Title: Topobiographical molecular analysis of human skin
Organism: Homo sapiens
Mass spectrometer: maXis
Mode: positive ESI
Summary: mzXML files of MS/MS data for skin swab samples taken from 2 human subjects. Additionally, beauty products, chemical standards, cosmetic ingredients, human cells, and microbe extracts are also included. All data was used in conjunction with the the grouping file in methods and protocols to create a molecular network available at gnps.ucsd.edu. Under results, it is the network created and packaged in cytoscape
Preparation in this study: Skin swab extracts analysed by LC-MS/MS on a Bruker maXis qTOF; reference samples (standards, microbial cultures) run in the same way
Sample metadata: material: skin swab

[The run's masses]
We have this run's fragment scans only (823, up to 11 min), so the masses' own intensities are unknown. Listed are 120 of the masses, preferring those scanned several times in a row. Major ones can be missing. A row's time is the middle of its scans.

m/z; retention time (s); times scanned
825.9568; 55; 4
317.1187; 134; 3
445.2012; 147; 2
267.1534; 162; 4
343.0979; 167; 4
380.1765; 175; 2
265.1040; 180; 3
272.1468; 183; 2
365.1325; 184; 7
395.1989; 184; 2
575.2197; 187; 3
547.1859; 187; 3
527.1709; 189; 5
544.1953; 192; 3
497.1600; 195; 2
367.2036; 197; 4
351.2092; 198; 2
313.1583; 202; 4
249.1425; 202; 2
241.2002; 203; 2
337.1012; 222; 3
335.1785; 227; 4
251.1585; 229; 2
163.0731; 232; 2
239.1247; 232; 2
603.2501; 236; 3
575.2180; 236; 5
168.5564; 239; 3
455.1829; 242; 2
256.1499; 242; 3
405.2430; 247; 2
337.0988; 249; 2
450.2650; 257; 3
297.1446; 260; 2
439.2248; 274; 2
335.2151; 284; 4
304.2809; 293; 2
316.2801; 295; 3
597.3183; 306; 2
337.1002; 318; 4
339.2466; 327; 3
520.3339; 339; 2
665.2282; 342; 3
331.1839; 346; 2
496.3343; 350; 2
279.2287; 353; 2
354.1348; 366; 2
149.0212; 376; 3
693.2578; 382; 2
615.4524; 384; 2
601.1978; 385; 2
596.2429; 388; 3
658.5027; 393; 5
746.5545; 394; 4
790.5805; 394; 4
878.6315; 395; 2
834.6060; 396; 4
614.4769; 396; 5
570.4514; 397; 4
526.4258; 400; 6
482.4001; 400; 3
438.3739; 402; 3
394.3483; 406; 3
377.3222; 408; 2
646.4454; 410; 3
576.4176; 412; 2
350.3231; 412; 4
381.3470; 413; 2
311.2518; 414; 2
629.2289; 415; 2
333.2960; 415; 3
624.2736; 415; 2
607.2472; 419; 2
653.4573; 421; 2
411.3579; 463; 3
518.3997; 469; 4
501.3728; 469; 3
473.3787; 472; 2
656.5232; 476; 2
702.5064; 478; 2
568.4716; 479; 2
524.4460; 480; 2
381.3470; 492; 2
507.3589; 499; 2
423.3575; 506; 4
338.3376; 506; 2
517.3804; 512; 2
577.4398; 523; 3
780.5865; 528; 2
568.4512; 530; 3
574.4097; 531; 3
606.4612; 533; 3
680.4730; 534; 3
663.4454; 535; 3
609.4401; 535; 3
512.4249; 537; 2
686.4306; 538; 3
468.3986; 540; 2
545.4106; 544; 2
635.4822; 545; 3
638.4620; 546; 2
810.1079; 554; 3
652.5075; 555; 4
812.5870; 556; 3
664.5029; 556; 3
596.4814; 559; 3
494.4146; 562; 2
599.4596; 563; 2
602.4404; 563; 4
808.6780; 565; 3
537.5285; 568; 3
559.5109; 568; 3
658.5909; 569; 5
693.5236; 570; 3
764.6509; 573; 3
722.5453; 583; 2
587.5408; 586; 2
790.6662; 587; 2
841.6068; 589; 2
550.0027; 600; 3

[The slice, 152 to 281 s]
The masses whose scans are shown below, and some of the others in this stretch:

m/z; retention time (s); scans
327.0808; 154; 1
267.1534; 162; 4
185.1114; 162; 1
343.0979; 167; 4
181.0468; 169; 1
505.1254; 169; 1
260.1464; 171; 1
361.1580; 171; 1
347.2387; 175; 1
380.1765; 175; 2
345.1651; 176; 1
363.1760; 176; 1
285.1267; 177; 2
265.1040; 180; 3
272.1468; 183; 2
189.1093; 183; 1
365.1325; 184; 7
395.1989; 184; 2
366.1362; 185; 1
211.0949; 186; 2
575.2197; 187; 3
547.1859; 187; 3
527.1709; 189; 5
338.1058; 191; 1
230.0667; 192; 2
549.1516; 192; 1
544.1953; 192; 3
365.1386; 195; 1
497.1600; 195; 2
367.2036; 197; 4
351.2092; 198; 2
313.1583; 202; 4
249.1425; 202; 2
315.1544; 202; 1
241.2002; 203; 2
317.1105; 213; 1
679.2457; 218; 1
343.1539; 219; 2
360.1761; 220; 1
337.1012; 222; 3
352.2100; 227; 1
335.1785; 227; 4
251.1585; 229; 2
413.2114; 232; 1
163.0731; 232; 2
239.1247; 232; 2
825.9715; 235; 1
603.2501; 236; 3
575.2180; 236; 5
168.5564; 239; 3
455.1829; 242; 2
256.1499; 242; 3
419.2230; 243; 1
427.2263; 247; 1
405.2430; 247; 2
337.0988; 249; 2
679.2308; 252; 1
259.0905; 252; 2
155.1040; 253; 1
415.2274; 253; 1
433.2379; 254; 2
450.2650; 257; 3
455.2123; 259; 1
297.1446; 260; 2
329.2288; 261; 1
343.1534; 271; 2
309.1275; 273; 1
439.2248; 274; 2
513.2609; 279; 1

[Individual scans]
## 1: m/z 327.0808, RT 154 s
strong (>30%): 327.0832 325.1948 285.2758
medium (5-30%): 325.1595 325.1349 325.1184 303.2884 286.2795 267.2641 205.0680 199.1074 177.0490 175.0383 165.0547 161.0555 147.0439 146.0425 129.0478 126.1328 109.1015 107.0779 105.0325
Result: Best ion formula, uncertain: C16H16NaO6+. This scan alone may not settle the call. Some main peaks are unassigned, so the spectrum may be mixed.

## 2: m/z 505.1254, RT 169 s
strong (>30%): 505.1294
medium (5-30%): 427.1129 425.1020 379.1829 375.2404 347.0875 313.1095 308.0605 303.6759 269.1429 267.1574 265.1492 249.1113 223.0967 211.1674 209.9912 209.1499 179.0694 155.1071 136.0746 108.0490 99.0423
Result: Best ion formula, uncertain: C22H26NaO12+. Another ion of the same compound would help confirm this. (p = 0.53).
Peak assignments: 505.1294: C22H26NaO12+ precursor; 313.1095: C11H21O10+ (loss of C11H5NaO2); 223.0967: C12H15O4+; 179.0694: C10H11O3+; 155.1071: C9H15O2+

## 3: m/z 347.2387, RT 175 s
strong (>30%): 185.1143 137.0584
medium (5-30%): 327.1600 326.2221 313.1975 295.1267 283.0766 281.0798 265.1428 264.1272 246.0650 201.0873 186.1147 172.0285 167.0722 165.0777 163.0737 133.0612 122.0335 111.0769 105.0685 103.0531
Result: The ion is C16H36NaO6+. This scan alone may not settle the call. (p = 0.92).
Peak assignments: 111.0769: C5H12NaO+

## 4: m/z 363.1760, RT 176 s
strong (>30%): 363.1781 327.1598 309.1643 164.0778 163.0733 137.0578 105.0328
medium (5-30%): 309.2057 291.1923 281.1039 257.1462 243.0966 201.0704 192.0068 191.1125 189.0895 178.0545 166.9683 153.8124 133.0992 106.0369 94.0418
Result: Best ion formula, uncertain: C20H27O6+. This scan alone may not settle the call.

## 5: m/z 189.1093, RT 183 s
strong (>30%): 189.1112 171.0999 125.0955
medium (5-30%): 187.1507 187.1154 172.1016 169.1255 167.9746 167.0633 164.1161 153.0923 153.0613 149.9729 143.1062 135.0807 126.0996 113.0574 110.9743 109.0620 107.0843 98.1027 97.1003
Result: [M+H]+ of C9H16O4; best candidate, uncertain: Azelaic acid, O=C(O)CCCCCCCC(=O)O. (p = 0.66).
Candidates for C9H16O4 [M+H]+, with the chance of each: 0.66 Azelaic acid, O=C(O)CCCCCCCC(=O)O; 0.34 other
Peak assignments: 189.1112: C9H17O4+ precursor; 171.0999: C9H15O3+ (loss of H2O); 143.1062: C8H15O2+ (loss of CH2O2); 135.0807: C9H11O+ (loss of 3 H2O); 125.0955: C8H13O+ (loss of CH2O2 + H2O); 113.0574: C6H9O2+ (loss of C3H8O2); 107.0843: C8H11+; 97.1003: C7H13+ (loss of C2H4O4)

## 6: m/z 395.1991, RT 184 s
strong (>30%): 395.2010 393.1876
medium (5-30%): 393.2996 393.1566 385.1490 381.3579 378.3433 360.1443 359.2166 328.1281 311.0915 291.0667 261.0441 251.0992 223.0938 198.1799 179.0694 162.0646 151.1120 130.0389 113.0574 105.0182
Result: Best ion formula, uncertain: C19H32NaO7+. Another ion of the same compound would help confirm this.

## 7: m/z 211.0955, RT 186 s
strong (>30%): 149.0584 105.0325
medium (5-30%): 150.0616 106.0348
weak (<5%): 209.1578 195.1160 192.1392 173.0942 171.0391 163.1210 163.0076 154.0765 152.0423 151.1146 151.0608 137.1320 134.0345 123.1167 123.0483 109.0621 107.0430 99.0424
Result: Best ion formula, uncertain: C11H15O4+. This scan alone may not settle the call. (p = 0.74).
Candidates for C11H14O4 [M+H]+, with the chance of each: 0.35 2-(2-Hydroxyethoxy)ethyl benzoate, O=C(OCCOCCO)c1ccccc1; 0.65 other
Peak assignments: 149.0584: C9H9O2+ (loss of C2H6O2); 105.0325: C7H5O+ (loss of C4H10O3)

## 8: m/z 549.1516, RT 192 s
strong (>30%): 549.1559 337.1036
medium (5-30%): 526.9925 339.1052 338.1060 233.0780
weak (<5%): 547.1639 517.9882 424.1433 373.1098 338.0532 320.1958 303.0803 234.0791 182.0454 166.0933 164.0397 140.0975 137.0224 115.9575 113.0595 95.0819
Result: Tentatively COc1cc(C(=O)OCC2OC(Oc3cc(OC)c(OC)c(OC)c3)C(O)C(O)C2O)cc(OC)c1O or a related isomer (C24H30O13, [M+Na]+). Another ion of the same compound would help confirm this. (p = 0.52).
Peak assignments: 549.1559: C24H30NaO13+ precursor; 337.1036: C18H18NaO5+

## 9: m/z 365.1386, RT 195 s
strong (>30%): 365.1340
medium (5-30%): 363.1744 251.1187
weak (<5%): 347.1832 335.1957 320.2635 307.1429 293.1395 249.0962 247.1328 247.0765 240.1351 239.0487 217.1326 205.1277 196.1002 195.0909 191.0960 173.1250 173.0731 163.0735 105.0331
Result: Best ion formula, uncertain: C20H22NaO5+. Another ion of the same compound would help confirm this.

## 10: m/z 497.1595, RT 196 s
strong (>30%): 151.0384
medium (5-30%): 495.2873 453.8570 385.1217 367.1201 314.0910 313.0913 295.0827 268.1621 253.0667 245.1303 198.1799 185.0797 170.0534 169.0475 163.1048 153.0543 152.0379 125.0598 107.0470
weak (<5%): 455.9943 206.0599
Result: Tentatively COc1cc(C(=O)OCC2OC(Oc3cc(OC)c(OC)c(OC)c3)C(O)C(O)C2O)ccc1O or a related isomer (C23H28O12, [M+H]+). (p = 0.52).
Candidates for C23H28O12 [M+H]+, with the chance of each: 0.35 COc1cc(C(=O)OCC2OC(Oc3cc(OC)c(OC)c(OC)c3)C(O)C(O)C2O)ccc1O; 0.65 other
Peak assignments: 385.1217: C21H21O7+; 367.1201: C14H23O11+ (loss of C9H6O); 313.0913: C14H17O8+ (loss of C9H12O4); 295.0827: C14H15O7+; 253.0667: C12H13O6+; 245.1303: C19H17+; 185.0797: C9H13O4+; 169.0475: C8H9O4+; 153.0543: C8H9O3+; 151.0384: C8H7O3+; 125.0598: C7H9O2+; 107.0470: C7H7O+

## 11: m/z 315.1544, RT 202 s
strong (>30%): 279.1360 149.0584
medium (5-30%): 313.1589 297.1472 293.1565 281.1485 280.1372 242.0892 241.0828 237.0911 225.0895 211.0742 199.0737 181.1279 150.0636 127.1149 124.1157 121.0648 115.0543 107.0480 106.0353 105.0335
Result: Probably not a sample metabolite as such: calcium adduct ion, CaC13H27N2O4+. (p = 0.55)

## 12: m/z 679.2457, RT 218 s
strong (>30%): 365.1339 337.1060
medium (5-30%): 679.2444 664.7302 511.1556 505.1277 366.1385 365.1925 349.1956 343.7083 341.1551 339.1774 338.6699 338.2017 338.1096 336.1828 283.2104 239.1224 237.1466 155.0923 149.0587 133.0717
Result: Best ion formula, uncertain: C35H35N8O5S+. (p = 0.58).
Candidates for C35H34N8O5S [M+H]+, with the chance of each: 0.20 [C-]#[N+]C(=Cc1cc2c(s1)-c1ccc(N(C)CCOC(=O)NCc3ccc(COc4nc(N)nc5nc[nH]c45)cc3)cc1C2(C)C)C(=O)OC; 0.10 COC(=O)C(C#N)=Cc1cc2c(s1)-c1ccc(N(C)CCOC(=O)NCc3ccc(COc4nc(N)nc5nc[nH]c45)cc3)cc1C2(C)C; 0.70 other
Peak assignments: 679.2444: C35H35N8O5S+ precursor; 155.0923: C6H11N4O+

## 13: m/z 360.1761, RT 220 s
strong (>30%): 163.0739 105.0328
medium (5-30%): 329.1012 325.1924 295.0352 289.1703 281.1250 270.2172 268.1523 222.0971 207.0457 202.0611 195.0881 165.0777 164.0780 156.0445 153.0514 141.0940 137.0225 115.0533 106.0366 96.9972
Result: Best ion formula, uncertain: C20H26NO5+. This scan alone may not settle the call. (p = 0.77).
Peak assignments: 268.1523: C14H22NO4+ (loss of C6H4O); 163.0739: C10H11O2+ (loss of C10H15NO3); 156.0445: C10H6NO+; 137.0225: C7H5O3+; 115.0533: C9H7+; 105.0328: C7H5O+

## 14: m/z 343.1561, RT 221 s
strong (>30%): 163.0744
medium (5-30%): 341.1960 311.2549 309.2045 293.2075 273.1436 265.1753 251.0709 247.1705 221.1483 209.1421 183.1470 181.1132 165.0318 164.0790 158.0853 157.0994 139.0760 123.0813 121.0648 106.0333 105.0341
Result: Likely Di(propylene glycol) dibenzoate, CC(COCC(C)OC(=O)c1ccccc1)OC(=O)c1ccccc1 or a close isomer (C20H22O5, [M+H]+). (p = 0.75).
Candidates for C20H22O5 [M+H]+, with the chance of each: 0.43 Di(propylene glycol) dibenzoate, CC(COCC(C)OC(=O)c1ccccc1)OC(=O)c1ccccc1; 0.05 2-(2-benzoyloxypropoxy)propyl benzoate, CC(COC(=O)c1ccccc1)OCC(C)OC(=O)c1ccccc1; 0.04 3-(3-benzoyloxypropoxy)propyl benzoate, O=C(OCCCOCCCOC(=O)c1ccccc1)c1ccccc1; 0.48 other
Peak assignments: 163.0744: C10H11O2+ (loss of C10H12O3); 157.0994: C12H13+ (loss of C8H10O5); 139.0760: C8H11O2+; 123.0813: C8H11O+; 121.0648: C8H9O+; 105.0341: C7H5O+

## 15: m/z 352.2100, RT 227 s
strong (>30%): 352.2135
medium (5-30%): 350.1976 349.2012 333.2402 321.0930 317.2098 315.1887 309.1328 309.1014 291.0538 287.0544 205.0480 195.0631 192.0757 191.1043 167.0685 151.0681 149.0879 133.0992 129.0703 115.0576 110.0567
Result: Best ion formula, uncertain: C17H31NNaO5+. Another ion of the same compound would help confirm this.

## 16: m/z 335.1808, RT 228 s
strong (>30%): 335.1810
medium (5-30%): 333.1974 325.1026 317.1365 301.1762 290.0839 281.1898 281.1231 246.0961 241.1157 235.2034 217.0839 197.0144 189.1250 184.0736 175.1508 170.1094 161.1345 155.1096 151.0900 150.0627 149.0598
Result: Best ion formula, uncertain: C17H28NaO5+. Another ion of the same compound would help confirm this.

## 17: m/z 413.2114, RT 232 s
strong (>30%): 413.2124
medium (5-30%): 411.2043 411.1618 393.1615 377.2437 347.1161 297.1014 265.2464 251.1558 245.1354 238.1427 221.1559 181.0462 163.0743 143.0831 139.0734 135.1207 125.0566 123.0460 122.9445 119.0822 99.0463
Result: Best ion formula, uncertain: C19H34NaO8+. Another ion of the same compound would help confirm this.

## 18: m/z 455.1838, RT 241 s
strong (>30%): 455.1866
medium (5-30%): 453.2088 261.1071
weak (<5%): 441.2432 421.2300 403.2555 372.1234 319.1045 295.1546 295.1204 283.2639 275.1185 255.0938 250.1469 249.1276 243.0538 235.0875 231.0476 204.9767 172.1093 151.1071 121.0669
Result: Best ion formula, uncertain: C20H32NaO10+. Another ion of the same compound would help confirm this.

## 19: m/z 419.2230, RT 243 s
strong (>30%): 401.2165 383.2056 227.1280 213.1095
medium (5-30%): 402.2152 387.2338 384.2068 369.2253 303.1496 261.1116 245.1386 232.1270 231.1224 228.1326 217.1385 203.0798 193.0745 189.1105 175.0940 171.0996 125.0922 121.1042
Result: Best ion formula, uncertain: C20H35O9+.
Peak assignments: 401.2165: C20H33O8+ (loss of H2O); 383.2056: C20H31O7+ (loss of 2 H2O); 245.1386: C12H21O5+ (loss of C8H14O4); 231.1224: C11H19O5+ (loss of C9H16O4); 227.1280: C12H19O4+ (loss of C8H16O5); 213.1095: C11H17O4+; 189.1105: C9H17O4+; 175.0940: C8H15O4+; 171.0996: C9H15O3+

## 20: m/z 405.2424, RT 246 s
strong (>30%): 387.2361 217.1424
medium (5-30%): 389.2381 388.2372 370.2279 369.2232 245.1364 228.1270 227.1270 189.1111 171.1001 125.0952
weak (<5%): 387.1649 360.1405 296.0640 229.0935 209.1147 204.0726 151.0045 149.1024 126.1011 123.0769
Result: Best ion formula, uncertain: C20H37O8+.
Peak assignments: 387.2361: C20H35O7+ (loss of H2O); 369.2232: C20H33O6+ (loss of 2 H2O); 245.1364: C12H21O5+ (loss of C8H16O3); 227.1270: C12H19O4+ (loss of C8H18O4); 217.1424: C11H21O4+ (loss of C9H16O4); 189.1111: C9H17O4+; 171.1001: C9H15O3+; 125.0952: C8H13O+

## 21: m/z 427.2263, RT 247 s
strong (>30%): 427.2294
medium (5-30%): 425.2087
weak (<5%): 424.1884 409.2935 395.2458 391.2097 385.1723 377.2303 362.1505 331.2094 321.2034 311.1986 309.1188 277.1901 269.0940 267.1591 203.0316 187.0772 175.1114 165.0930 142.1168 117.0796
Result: The ion is C20H36NaO8+. Another ion of the same compound would help confirm this.

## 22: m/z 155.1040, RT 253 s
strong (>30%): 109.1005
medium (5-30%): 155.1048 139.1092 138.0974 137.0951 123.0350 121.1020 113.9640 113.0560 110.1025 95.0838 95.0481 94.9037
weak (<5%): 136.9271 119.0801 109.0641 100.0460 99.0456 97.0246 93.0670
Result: Best ion formula, uncertain: C7H16NaO2+.

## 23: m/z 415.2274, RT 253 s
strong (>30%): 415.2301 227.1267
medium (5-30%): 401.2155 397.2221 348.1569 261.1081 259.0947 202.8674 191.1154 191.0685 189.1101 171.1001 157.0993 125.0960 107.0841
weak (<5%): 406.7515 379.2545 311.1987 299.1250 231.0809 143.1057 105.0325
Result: Best ion formula, uncertain: C21H35O8+. Another ion of the same compound would help confirm this. (p = 0.53).
Peak assignments: 415.2301: C21H35O8+ precursor; 401.2155: C20H33O8+ (loss of CH2); 397.2221: C21H33O7+ (loss of H2O); 299.1250: C18H19O4+; 227.1267: C12H19O4+ (loss of C9H16O4); 191.0685: C11H11O3+; 189.1101: C9H17O4+; 171.1001: C9H15O3+; 157.0993: C12H13+; 143.1057: C8H15O2+; 125.0960: C8H13O+; 107.0841: C8H11+; 105.0325: C7H5O+

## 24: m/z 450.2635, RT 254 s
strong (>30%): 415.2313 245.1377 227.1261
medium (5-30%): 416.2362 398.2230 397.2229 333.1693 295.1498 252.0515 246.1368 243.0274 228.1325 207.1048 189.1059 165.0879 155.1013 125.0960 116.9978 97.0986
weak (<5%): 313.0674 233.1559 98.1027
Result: Best ion formula, uncertain: C21H40NO9+.
Peak assignments: 415.2313: C21H35O8+ (loss of H2O + NH3); 397.2229: C21H33O7+ (loss of 2 H2O + NH3); 333.1693: C19H25O5+; 245.1377: C12H21O5+; 227.1261: C12H19O4+; 125.0960: C8H13O+

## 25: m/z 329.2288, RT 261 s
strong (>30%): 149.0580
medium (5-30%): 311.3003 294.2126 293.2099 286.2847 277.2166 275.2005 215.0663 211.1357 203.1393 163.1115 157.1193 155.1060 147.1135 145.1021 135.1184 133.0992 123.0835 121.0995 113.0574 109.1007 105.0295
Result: Best ion formula, uncertain: C18H33O5+. This scan alone may not settle the call. (p = 0.74).
Peak assignments: 293.2099: C18H29O3+ (loss of 2 H2O); 275.2005: C18H27O2+ (loss of 3 H2O); 163.1115: C11H15O+; 155.1060: C9H15O2+ (loss of C9H18O3); 149.0580: C9H9O2+; 145.1021: C11H13+; 133.0992: C10H13+; 121.0995: C9H13+; 113.0574: C6H9O2+; 109.1007: C8H13+

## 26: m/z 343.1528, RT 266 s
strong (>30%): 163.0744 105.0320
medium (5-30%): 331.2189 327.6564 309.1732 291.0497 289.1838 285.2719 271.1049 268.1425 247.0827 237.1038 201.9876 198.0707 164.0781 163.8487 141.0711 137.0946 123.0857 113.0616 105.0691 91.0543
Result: Tentatively Di(propylene glycol) dibenzoate, CC(COCC(C)OC(=O)c1ccccc1)OC(=O)c1ccccc1 or a related isomer (C20H22O5, [M+H]+). (p = 0.63).
Candidates for C20H22O5 [M+H]+, with the chance of each: 0.43 Di(propylene glycol) dibenzoate, CC(COCC(C)OC(=O)c1ccccc1)OC(=O)c1ccccc1; 0.21 2-(2-benzoyloxypropoxy)propyl benzoate, CC(COC(=O)c1ccccc1)OCC(C)OC(=O)c1ccccc1; 0.09 3-(3-benzoyloxypropoxy)propyl benzoate, O=C(OCCCOCCCOC(=O)c1ccccc1)c1ccccc1; 0.27 other
Peak assignments: 163.0744: C10H11O2+ (loss of C10H12O3); 137.0946: C9H13O+; 105.0691: C8H9+; 105.0320: C7H5O+; 91.0543: C7H7+

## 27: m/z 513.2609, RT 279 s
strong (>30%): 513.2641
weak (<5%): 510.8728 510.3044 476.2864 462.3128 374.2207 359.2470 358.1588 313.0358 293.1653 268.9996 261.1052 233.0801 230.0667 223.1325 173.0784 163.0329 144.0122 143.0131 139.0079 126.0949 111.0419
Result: Best ion formula, uncertain: C24H42NaO10+. Another ion of the same compound would help confirm this.

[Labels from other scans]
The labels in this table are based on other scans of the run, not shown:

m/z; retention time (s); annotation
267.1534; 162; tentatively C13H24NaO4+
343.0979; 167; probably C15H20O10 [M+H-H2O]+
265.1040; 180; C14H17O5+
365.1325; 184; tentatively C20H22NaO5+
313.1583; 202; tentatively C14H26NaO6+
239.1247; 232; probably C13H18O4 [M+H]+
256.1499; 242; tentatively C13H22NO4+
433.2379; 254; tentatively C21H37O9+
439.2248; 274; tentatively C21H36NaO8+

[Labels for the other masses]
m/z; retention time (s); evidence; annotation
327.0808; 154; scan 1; tentatively C16H16NaO6+ (the spectrum may be mixed)
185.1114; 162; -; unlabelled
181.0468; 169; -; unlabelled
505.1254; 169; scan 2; tentatively C22H26NaO12+
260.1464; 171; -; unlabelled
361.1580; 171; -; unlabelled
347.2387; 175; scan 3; probably C16H36NaO6+
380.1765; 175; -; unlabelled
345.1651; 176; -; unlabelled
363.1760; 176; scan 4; tentatively C20H27O6+
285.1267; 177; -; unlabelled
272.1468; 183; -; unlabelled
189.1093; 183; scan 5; tentatively Azelaic acid, C9H16O4 [M+H]+
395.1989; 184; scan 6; tentatively C19H32NaO7+
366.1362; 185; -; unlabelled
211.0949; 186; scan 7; tentatively C11H15O4+
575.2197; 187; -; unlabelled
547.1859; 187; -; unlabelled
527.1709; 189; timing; probably [M+H]+ of the molecule that gives 549.1516 (C24H30O13)
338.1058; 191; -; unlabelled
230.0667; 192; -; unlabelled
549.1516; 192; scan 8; tentatively COc1cc(C(=O)OCC2OC(Oc3cc(OC)c(OC)c(OC)c3)C(O)C(O)C2O)cc(OC)c1O or an isomer, C24H30O13 [M+Na]+
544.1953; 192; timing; probably [M+NH4]+ of the molecule that gives 549.1516 (C24H30O13)
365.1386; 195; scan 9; tentatively C20H22NaO5+
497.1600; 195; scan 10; tentatively COc1cc(C(=O)OCC2OC(Oc3cc(OC)c(OC)c(OC)c3)C(O)C(O)C2O)ccc1O or an isomer, C23H28O12 [M+H]+
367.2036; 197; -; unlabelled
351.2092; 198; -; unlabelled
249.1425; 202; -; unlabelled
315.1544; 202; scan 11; probably a calcium adduct ion
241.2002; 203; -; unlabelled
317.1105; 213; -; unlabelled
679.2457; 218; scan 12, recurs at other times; tentatively C35H35N8O5S+ (perhaps background, or a peak's tail)
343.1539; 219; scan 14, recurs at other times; likely Di(propylene glycol) dibenzoate or an isomer, C20H22O5 [M+H]+, usually a lab contaminant (perhaps background, or a peak's tail)
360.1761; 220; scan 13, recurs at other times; tentatively C20H26NO5+ (perhaps background, or a peak's tail)
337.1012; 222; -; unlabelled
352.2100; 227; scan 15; tentatively C17H31NNaO5+
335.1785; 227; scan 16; tentatively C17H28NaO5+
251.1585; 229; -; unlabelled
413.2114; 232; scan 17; tentatively C19H34NaO8+
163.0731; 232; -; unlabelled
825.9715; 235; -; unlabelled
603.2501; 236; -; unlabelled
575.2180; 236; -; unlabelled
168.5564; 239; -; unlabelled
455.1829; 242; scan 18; tentatively C20H32NaO10+
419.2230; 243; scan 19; tentatively C20H35O9+
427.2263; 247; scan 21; probably C20H36NaO8+
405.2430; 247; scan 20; tentatively C20H37O8+
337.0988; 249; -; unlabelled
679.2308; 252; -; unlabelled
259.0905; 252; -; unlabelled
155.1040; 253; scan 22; tentatively C7H16NaO2+
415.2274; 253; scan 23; tentatively C21H35O8+
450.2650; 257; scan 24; tentatively C21H40NO9+
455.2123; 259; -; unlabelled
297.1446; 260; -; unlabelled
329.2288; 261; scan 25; tentatively C18H33O5+
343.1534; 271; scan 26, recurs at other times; tentatively Di(propylene glycol) dibenzoate or an isomer, C20H22O5 [M+H]+, usually a lab contaminant (perhaps background, or a peak's tail)
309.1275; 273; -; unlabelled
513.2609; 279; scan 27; tentatively C24H42NaO10+

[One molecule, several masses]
- At 192 s, 3 masses probably come from one molecule, tentatively COc1cc(C(=O)OCC2OC(Oc3cc(OC)c(OC)c(OC)c3)C(O)C(O)C2O)cc(OC)c1O or an isomer (C24H30O13): 549.1516 [M+Na]+, 527.1709 [M+H]+ and 544.1953 [M+NH4]+.